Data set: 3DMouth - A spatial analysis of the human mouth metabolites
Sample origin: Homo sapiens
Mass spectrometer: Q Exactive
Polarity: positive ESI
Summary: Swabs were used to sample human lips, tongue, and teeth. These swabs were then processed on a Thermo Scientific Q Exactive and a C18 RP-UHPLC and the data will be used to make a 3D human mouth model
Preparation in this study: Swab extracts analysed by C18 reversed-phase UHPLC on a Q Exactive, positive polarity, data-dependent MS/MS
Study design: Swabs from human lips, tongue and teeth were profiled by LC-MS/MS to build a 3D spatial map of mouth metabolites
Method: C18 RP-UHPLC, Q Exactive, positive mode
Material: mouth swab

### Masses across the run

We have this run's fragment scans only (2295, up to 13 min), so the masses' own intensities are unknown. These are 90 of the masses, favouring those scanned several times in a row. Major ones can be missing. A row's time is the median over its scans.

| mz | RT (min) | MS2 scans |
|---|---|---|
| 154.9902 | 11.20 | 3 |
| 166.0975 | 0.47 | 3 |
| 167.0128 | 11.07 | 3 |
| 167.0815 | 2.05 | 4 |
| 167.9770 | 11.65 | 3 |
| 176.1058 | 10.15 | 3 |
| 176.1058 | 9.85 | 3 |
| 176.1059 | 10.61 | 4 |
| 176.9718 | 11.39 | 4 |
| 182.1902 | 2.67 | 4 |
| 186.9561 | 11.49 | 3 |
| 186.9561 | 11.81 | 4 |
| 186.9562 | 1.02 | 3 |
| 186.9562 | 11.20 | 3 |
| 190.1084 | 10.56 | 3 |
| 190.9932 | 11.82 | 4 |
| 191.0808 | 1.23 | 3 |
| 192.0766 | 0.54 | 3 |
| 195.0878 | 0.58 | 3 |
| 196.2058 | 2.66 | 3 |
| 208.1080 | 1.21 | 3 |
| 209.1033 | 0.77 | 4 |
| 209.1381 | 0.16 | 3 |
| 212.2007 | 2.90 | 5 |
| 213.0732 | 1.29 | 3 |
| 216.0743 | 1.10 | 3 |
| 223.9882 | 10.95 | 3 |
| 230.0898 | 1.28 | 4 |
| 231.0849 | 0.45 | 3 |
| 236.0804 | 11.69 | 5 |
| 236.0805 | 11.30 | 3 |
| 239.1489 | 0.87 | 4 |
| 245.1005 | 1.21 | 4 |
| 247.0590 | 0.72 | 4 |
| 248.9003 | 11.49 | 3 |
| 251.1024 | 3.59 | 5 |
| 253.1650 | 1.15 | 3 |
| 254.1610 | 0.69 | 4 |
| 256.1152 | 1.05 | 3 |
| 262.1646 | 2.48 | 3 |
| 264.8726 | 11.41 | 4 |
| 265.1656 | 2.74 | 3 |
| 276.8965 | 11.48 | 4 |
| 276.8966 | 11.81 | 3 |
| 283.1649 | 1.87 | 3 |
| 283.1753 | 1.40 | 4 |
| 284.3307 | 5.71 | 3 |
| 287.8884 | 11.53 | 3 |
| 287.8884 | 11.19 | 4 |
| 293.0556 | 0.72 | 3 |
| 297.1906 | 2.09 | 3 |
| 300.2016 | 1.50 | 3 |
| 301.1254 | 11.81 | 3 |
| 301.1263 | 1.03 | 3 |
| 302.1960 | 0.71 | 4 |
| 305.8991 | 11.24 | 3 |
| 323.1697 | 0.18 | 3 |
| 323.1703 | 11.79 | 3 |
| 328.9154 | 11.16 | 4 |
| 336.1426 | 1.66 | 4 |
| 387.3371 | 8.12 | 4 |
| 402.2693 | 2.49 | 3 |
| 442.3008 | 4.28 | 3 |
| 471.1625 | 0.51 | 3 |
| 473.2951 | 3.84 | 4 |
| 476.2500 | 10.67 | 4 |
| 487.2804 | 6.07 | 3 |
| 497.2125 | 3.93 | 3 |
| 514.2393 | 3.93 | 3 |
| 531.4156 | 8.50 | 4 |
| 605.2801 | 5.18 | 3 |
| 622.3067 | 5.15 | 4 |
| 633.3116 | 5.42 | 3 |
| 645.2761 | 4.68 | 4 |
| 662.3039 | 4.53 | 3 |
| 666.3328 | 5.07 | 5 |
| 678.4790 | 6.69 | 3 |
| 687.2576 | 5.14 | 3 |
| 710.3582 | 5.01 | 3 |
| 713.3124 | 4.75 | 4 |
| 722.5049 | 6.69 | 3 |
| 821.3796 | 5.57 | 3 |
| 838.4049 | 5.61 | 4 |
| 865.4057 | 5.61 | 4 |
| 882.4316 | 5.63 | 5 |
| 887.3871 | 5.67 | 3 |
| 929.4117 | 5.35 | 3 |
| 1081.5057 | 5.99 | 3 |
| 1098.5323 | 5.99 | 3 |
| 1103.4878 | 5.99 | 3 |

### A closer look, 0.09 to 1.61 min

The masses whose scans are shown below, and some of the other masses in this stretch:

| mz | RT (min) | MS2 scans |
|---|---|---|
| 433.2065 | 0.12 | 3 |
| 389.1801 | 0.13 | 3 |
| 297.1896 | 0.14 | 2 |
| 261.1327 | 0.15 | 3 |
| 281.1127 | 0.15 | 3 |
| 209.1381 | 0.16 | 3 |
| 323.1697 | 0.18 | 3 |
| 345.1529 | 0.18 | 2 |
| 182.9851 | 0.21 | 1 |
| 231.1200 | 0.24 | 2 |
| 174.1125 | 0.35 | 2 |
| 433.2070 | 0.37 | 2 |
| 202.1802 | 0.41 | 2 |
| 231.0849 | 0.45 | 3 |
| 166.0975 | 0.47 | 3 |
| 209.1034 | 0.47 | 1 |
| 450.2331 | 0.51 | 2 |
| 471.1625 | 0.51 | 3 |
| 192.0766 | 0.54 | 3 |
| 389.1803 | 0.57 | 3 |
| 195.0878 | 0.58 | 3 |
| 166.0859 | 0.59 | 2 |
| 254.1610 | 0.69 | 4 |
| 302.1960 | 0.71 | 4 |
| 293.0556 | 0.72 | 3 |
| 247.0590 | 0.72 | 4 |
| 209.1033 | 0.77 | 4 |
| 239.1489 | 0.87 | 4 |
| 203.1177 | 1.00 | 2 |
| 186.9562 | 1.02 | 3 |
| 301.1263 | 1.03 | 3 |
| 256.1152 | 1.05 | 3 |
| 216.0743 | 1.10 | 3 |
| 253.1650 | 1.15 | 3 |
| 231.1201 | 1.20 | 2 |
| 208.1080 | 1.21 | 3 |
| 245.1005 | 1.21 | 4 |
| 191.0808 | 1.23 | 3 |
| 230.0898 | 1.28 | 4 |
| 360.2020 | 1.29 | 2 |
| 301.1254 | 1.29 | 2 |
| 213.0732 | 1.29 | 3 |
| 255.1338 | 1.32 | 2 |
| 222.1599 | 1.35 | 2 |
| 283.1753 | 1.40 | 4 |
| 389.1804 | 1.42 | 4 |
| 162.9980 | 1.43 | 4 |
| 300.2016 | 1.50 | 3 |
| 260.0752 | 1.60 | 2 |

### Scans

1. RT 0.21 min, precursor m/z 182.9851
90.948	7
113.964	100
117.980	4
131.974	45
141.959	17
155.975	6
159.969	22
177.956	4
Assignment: Reads as inorganic or metal-containing ion.

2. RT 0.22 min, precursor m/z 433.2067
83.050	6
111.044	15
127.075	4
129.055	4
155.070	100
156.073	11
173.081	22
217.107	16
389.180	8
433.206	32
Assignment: [M+H]+ of C20H32O10; best candidate, uncertain: 1,4,7,14,17,20-hexaoxacyclohexacosane-8,13,21,26-tetrone, O=C1CCCCC(=O)OCCOCCOC(=O)CCCCC(=O)OCCOCCO1. Likely class: Carboxylic acids and derivatives.
Assigned peaks: 83.050: C5H7O+ | 111.044: C6H7O2+ | 127.075: C7H11O2+ | 129.055: C6H9O3+ | 173.081: C8H13O4+ | 217.107: C10H17O5+ | 389.180: C18H29O9+ loss of C2H4O | 433.206: C20H33O10+ precursor
Possible structures for C20H32O10 [M+H]+ (probability): 0.67 1,4,7,14,17,20-hexaoxacyclohexacosane-8,13,21,26-tetrone, O=C1CCCCC(=O)OCCOCCOC(=O)CCCCC(=O)OCCOCCO1 | 0.33 something else

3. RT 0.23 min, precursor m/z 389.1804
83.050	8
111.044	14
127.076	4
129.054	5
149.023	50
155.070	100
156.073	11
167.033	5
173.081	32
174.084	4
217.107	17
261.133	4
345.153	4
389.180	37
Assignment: [M+H]+ of C18H28O9; best candidate, uncertain: 1,4,7,14,17-pentaoxacyclotricosane-8,13,18,23-tetrone, O=C1CCCCC(=O)OCCOC(=O)CCCCC(=O)OCCOCCO1.
Assigned peaks: 83.050: C5H7O+ | 111.044: C6H7O2+ | 127.076: C7H11O2+ | 129.054: C6H9O3+ | 149.023: C8H5O3+ | 167.033: C8H7O4+ | 173.081: C8H13O4+ | 217.107: C10H17O5+ | 345.153: C16H25O8+ loss of C2H4O | 389.180: C18H29O9+ precursor
Possible structures for C18H28O9 [M+H]+ (probability): 0.65 1,4,7,14,17-pentaoxacyclotricosane-8,13,18,23-tetrone, O=C1CCCCC(=O)OCCOC(=O)CCCCC(=O)OCCOCCO1 | 0.35 something else

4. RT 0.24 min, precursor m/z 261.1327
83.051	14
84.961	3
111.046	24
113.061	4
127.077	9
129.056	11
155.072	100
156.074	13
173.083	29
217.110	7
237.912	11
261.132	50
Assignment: Probably not a sample metabolite as such: magnesium adduct ion, MgC12H19N3O2+.

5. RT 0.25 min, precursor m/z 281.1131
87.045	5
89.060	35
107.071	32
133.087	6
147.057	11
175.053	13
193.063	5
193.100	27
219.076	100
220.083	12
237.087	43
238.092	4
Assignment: Tentative composition C13H17N2O5+. This scan alone may not settle the call.
Assigned peaks: 87.045: C4H7O2+ | 89.060: C4H9O2+ | 107.071: C4H11O3+ | 147.057: C8H7N2O+ | 193.063: C9H9N2O3+ loss of C4H8O2 | 219.076: C11H11N2O3+ loss of C2H6O2 | 237.087: C11H13N2O4+ loss of C2H4O
Possible structures for C13H18N2O6 [M+H-H2O]+ (probability): 0.21 Cc1ccc(NC(=O)OCCO)cc1NC(=O)OCCO | 0.79 something else

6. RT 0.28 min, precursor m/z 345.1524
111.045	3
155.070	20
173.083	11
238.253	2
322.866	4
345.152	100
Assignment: Tentative composition C16H25O8+. This ion alone may not settle the call.
Assigned peaks: 111.045: C6H7O2+ | 345.152: C16H25O8+ precursor

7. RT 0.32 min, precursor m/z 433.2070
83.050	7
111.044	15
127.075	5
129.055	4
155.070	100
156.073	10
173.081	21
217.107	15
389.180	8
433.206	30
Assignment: [M+H]+ of C20H32O10; best candidate, uncertain: 1,4,7,14,17,20-hexaoxacyclohexacosane-8,13,21,26-tetrone, O=C1CCCCC(=O)OCCOCCOC(=O)CCCCC(=O)OCCOCCO1. Likely class: Carboxylic acids and derivatives.
Assigned peaks: 83.050: C5H7O+ | 111.044: C6H7O2+ | 127.075: C7H11O2+ | 129.055: C6H9O3+ | 173.081: C8H13O4+ | 217.107: C10H17O5+ | 389.180: C18H29O9+ loss of C2H4O | 433.206: C20H33O10+ precursor
Possible structures for C20H32O10 [M+H]+ (probability): 0.67 1,4,7,14,17,20-hexaoxacyclohexacosane-8,13,21,26-tetrone, O=C1CCCCC(=O)OCCOCCOC(=O)CCCCC(=O)OCCOCCO1 | 0.33 something else

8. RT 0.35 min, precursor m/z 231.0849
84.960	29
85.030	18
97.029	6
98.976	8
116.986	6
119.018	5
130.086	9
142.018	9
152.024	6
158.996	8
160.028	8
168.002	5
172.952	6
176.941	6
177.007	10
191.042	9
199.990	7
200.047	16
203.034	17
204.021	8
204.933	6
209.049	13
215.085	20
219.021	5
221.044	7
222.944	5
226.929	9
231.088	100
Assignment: Tentative composition C9H12N4NaO2+. This ion alone may not settle the call.

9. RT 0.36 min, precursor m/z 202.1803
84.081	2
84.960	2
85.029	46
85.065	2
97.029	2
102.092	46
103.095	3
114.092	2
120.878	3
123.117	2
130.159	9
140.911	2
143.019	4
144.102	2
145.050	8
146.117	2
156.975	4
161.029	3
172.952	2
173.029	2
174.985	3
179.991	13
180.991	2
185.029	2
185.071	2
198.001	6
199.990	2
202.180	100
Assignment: [M+H]+ of C11H23NO2; best candidate, uncertain: 4-Hydroxy-1-(2-hydroxyethyl)-2,2,6,6-tetramethylpiperidine, CC1(C)CC(O)CC(C)(C)N1CCO.
Assigned peaks: 85.029: C4H5O2+ | 85.065: C5H9O+ | 102.092: C5H12NO+ | 114.092: C6H12NO+ loss of C5H12O | 123.117: C9H15+ | 130.159: C8H20N+ loss of C3H4O2 | 202.180: C11H24NO2+ precursor
Possible structures for C11H23NO2 [M+H]+ (probability): 0.67 4-Hydroxy-1-(2-hydroxyethyl)-2,2,6,6-tetramethylpiperidine, CC1(C)CC(O)CC(C)(C)N1CCO | 0.33 something else

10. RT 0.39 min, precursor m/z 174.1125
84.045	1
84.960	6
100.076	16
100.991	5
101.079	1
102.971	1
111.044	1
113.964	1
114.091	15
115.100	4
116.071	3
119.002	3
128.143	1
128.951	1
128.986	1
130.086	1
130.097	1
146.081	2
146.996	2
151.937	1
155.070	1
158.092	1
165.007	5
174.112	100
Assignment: Likely formula C8H15NO3 ([M+H]+, ion C8H16NO3+).
Assigned peaks: 84.045: C4H6NO+ loss of C4H10O2 | 100.076: C5H10NO+ loss of C3H6O2 | 111.044: C6H7O2+ | 114.091: C6H12NO+ loss of C2H4O2 | 116.071: C5H10NO2+ loss of C3H6O | 130.086: C6H12NO2+ loss of C2H4O | 146.081: C6H12NO3+ loss of C2H4 | 174.112: C8H16NO3+ precursor

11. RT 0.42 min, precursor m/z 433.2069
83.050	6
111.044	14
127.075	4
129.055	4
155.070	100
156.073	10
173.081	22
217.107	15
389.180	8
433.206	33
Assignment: [M+H]+ of C20H32O10; best candidate, uncertain: 1,4,7,14,17,20-hexaoxacyclohexacosane-8,13,21,26-tetrone, O=C1CCCCC(=O)OCCOCCOC(=O)CCCCC(=O)OCCOCCO1. Likely class: Carboxylic acids and derivatives.
Assigned peaks: 83.050: C5H7O+ | 111.044: C6H7O2+ | 127.075: C7H11O2+ | 129.055: C6H9O3+ | 173.081: C8H13O4+ | 217.107: C10H17O5+ | 389.180: C18H29O9+ loss of C2H4O | 433.206: C20H33O10+ precursor
Possible structures for C20H32O10 [M+H]+ (probability): 0.67 1,4,7,14,17,20-hexaoxacyclohexacosane-8,13,21,26-tetrone, O=C1CCCCC(=O)OCCOCCOC(=O)CCCCC(=O)OCCOCCO1 | 0.33 something else

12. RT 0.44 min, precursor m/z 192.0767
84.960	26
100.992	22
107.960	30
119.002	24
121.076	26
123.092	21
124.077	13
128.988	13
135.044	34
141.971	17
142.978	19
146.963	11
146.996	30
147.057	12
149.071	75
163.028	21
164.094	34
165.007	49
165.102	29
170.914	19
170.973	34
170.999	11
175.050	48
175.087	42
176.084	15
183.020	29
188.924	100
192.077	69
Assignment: Composition C9H10N3O2+; not identified further. This scan alone may not settle the call. Much of the strong signal is not assigned to this ion.

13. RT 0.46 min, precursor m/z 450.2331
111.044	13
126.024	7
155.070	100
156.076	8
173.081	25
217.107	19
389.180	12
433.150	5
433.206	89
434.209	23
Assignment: [M+NH4]+ of C20H32O10, probably 1,4,7,14,17,20-hexaoxacyclohexacosane-8,13,21,26-tetrone, O=C1CCCCC(=O)OCCOCCOC(=O)CCCCC(=O)OCCOCCO1. Likely class: Carboxylic acids and derivatives.
Assigned peaks: 111.044: C6H7O2+ | 173.081: C8H13O4+ | 217.107: C10H17O5+ | 389.180: C18H29O9+ loss of C2H7NO | 433.206: C20H33O10+ loss of NH3
Possible structures for C20H32O10 [M+NH4]+ (probability): 0.74 1,4,7,14,17,20-hexaoxacyclohexacosane-8,13,21,26-tetrone, O=C1CCCCC(=O)OCCOCCOC(=O)CCCCC(=O)OCCOCCO1 | 0.26 something else

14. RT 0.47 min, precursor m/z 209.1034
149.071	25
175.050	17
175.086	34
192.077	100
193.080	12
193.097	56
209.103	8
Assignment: Likely formula C9H12N4O2 ([M+H]+, ion C9H13N4O2+).
Assigned peaks: 149.071: C8H9N2O+ loss of CH4N2O | 192.077: C9H10N3O2+ loss of NH3 | 209.103: C9H13N4O2+ precursor
Possible structures for C9H12N4O2 [M+H]+ (probability): 0.41 [3-(carbamoylamino)-4-methylphenyl]urea, Cc1ccc(NC(N)=O)cc1NC(N)=O | 0.03 [3-(carbamoylamino)-2-methylphenyl]urea, Cc1c(NC(N)=O)cccc1NC(N)=O | 0.56 something else

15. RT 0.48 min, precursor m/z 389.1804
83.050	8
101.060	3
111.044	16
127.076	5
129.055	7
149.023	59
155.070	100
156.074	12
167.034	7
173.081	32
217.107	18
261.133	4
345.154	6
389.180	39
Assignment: [M+H]+ of C18H28O9; best candidate, uncertain: 1,4,7,14,17-pentaoxacyclotricosane-8,13,18,23-tetrone, O=C1CCCCC(=O)OCCOC(=O)CCCCC(=O)OCCOCCO1.
Assigned peaks: 83.050: C5H7O+ | 111.044: C6H7O2+ | 127.076: C7H11O2+ | 129.055: C6H9O3+ | 149.023: C8H5O3+ | 167.034: C8H7O4+ | 173.081: C8H13O4+ | 217.107: C10H17O5+ | 261.133: C12H21O6+ | 345.154: C16H25O8+ loss of C2H4O | 389.180: C18H29O9+ precursor
Possible structures for C18H28O9 [M+H]+ (probability): 0.65 1,4,7,14,17-pentaoxacyclotricosane-8,13,18,23-tetrone, O=C1CCCCC(=O)OCCOC(=O)CCCCC(=O)OCCOCCO1 | 0.35 something else

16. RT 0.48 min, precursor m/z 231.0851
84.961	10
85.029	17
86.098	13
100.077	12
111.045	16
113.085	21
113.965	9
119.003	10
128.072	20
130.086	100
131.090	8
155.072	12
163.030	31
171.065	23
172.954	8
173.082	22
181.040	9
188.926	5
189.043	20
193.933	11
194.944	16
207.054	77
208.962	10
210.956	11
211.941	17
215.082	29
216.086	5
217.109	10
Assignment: Comes out with scan 14, and the two masses fit one molecule, C9H12N4O2, as [M+H]+ there and [M+Na]+ here. Without that clue: Neutral losses: C2H4O2 to 171.065, C6H10O4 to 85.029. Small ions: 128.072 C6H10NO2+, 100.077 C5H10NO+, 85.029 C4H5O2+. No formula scored well. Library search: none.

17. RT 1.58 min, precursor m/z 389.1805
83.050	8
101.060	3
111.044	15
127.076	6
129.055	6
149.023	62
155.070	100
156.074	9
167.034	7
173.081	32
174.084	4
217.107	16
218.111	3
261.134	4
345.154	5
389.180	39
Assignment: [M+H]+ of C18H28O9; best candidate, uncertain: 1,4,7,14,17-pentaoxacyclotricosane-8,13,18,23-tetrone, O=C1CCCCC(=O)OCCOC(=O)CCCCC(=O)OCCOCCO1.
Assigned peaks: 83.050: C5H7O+ | 111.044: C6H7O2+ | 127.076: C7H11O2+ | 129.055: C6H9O3+ | 149.023: C8H5O3+ | 167.034: C8H7O4+ | 173.081: C8H13O4+ | 217.107: C10H17O5+ | 261.134: C12H21O6+ | 345.154: C16H25O8+ loss of C2H4O | 389.180: C18H29O9+ precursor
Possible structures for C18H28O9 [M+H]+ (probability): 0.65 1,4,7,14,17-pentaoxacyclotricosane-8,13,18,23-tetrone, O=C1CCCCC(=O)OCCOC(=O)CCCCC(=O)OCCOCCO1 | 0.35 something else

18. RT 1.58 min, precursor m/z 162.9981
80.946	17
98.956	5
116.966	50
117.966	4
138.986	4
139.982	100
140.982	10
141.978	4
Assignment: Reads as inorganic or metal-containing ion.

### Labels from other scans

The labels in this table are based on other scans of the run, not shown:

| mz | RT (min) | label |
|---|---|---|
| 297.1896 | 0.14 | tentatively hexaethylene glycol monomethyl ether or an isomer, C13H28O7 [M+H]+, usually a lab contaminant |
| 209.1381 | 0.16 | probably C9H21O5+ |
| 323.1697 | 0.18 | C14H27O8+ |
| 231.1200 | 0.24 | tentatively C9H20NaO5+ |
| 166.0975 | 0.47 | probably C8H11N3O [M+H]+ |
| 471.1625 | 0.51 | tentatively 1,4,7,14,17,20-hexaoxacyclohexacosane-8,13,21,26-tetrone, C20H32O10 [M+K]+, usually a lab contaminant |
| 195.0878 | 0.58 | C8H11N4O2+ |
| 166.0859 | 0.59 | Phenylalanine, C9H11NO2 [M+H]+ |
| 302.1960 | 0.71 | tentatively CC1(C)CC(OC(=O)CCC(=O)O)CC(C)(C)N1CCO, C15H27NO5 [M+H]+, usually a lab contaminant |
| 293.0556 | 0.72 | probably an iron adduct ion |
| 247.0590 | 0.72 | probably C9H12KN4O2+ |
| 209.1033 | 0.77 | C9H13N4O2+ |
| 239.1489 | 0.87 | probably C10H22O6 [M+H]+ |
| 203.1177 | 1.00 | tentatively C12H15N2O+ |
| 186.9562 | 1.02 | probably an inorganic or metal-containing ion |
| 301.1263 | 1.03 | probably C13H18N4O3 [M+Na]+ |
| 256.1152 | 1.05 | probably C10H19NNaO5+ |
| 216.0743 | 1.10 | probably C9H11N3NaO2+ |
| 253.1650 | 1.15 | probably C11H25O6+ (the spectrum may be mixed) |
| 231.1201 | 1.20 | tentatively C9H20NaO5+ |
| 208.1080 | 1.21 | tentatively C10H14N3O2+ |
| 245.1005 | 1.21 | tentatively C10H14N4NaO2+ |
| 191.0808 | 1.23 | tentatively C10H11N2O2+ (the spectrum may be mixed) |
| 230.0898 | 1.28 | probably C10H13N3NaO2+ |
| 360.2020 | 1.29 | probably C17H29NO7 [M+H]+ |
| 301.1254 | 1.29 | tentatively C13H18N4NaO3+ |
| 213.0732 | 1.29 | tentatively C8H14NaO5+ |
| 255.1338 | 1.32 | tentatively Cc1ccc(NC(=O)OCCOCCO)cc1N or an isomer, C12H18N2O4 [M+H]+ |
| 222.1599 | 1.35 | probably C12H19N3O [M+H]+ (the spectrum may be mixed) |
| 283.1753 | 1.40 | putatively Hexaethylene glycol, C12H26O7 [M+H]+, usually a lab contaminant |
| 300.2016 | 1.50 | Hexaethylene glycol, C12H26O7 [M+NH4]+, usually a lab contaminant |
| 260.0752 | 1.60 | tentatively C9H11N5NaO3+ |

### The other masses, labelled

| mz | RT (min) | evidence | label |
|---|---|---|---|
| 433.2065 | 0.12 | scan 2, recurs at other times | tentatively 1,4,7,14,17,20-hexaoxacyclohexacosane-8,13,21,26-tetrone, C20H32O10 [M+H]+, usually a lab contaminant (perhaps background, or a peak's tail) |
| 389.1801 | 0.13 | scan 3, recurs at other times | tentatively 1,4,7,14,17-pentaoxacyclotricosane-8,13,18,23-tetrone, C18H28O9 [M+H]+, usually a lab contaminant (perhaps background, or a peak's tail) |
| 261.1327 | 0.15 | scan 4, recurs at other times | probably a magnesium adduct ion (perhaps background, or a peak's tail) |
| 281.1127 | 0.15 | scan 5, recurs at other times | tentatively C13H17N2O5+ (perhaps background, or a peak's tail) |
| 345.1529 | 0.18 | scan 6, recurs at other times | tentatively C16H25O8+ (perhaps background, or a peak's tail) |
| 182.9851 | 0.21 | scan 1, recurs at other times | probably an inorganic or metal-containing ion (perhaps background, or a peak's tail) |
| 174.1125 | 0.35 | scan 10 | probably C8H15NO3 [M+H]+ |
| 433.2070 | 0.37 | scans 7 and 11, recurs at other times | tentatively 1,4,7,14,17,20-hexaoxacyclohexacosane-8,13,21,26-tetrone, C20H32O10 [M+H]+, usually a lab contaminant (perhaps background, or a peak's tail) |
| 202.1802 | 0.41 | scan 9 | tentatively 4-Hydroxy-1-(2-hydroxyethyl)-2,2,6,6-tetramethylpiperidine, C11H23NO2 [M+H]+, usually a lab contaminant |
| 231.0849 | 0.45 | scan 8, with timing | probably [M+Na]+ of the molecule that gives 209.1034 (C9H12N4O2) |
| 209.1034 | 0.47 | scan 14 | probably C9H12N4O2 [M+H]+ |
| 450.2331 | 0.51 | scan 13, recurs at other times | likely 1,4,7,14,17,20-hexaoxacyclohexacosane-8,13,21,26-tetrone, C20H32O10 [M+NH4]+, usually a lab contaminant (perhaps background, or a peak's tail) |
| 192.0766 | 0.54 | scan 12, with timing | probably [M+H-NH3]+ of the molecule that gives 209.1034 (C9H12N4O2) |
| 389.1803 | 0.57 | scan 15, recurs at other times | tentatively 1,4,7,14,17-pentaoxacyclotricosane-8,13,18,23-tetrone, C18H28O9 [M+H]+, usually a lab contaminant (perhaps background, or a peak's tail) |
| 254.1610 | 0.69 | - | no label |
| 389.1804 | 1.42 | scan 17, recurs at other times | tentatively 1,4,7,14,17-pentaoxacyclotricosane-8,13,18,23-tetrone, C18H28O9 [M+H]+, usually a lab contaminant (perhaps background, or a peak's tail) |
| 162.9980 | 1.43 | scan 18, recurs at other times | probably an inorganic or metal-containing ion (perhaps background, or a peak's tail) |

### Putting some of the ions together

- At 0.47 min, 3 masses probably come from one molecule, C9H12N4O2: 209.1034 [M+H]+, 231.0849 [M+Na]+ and 192.0766 [M+H-NH3]+.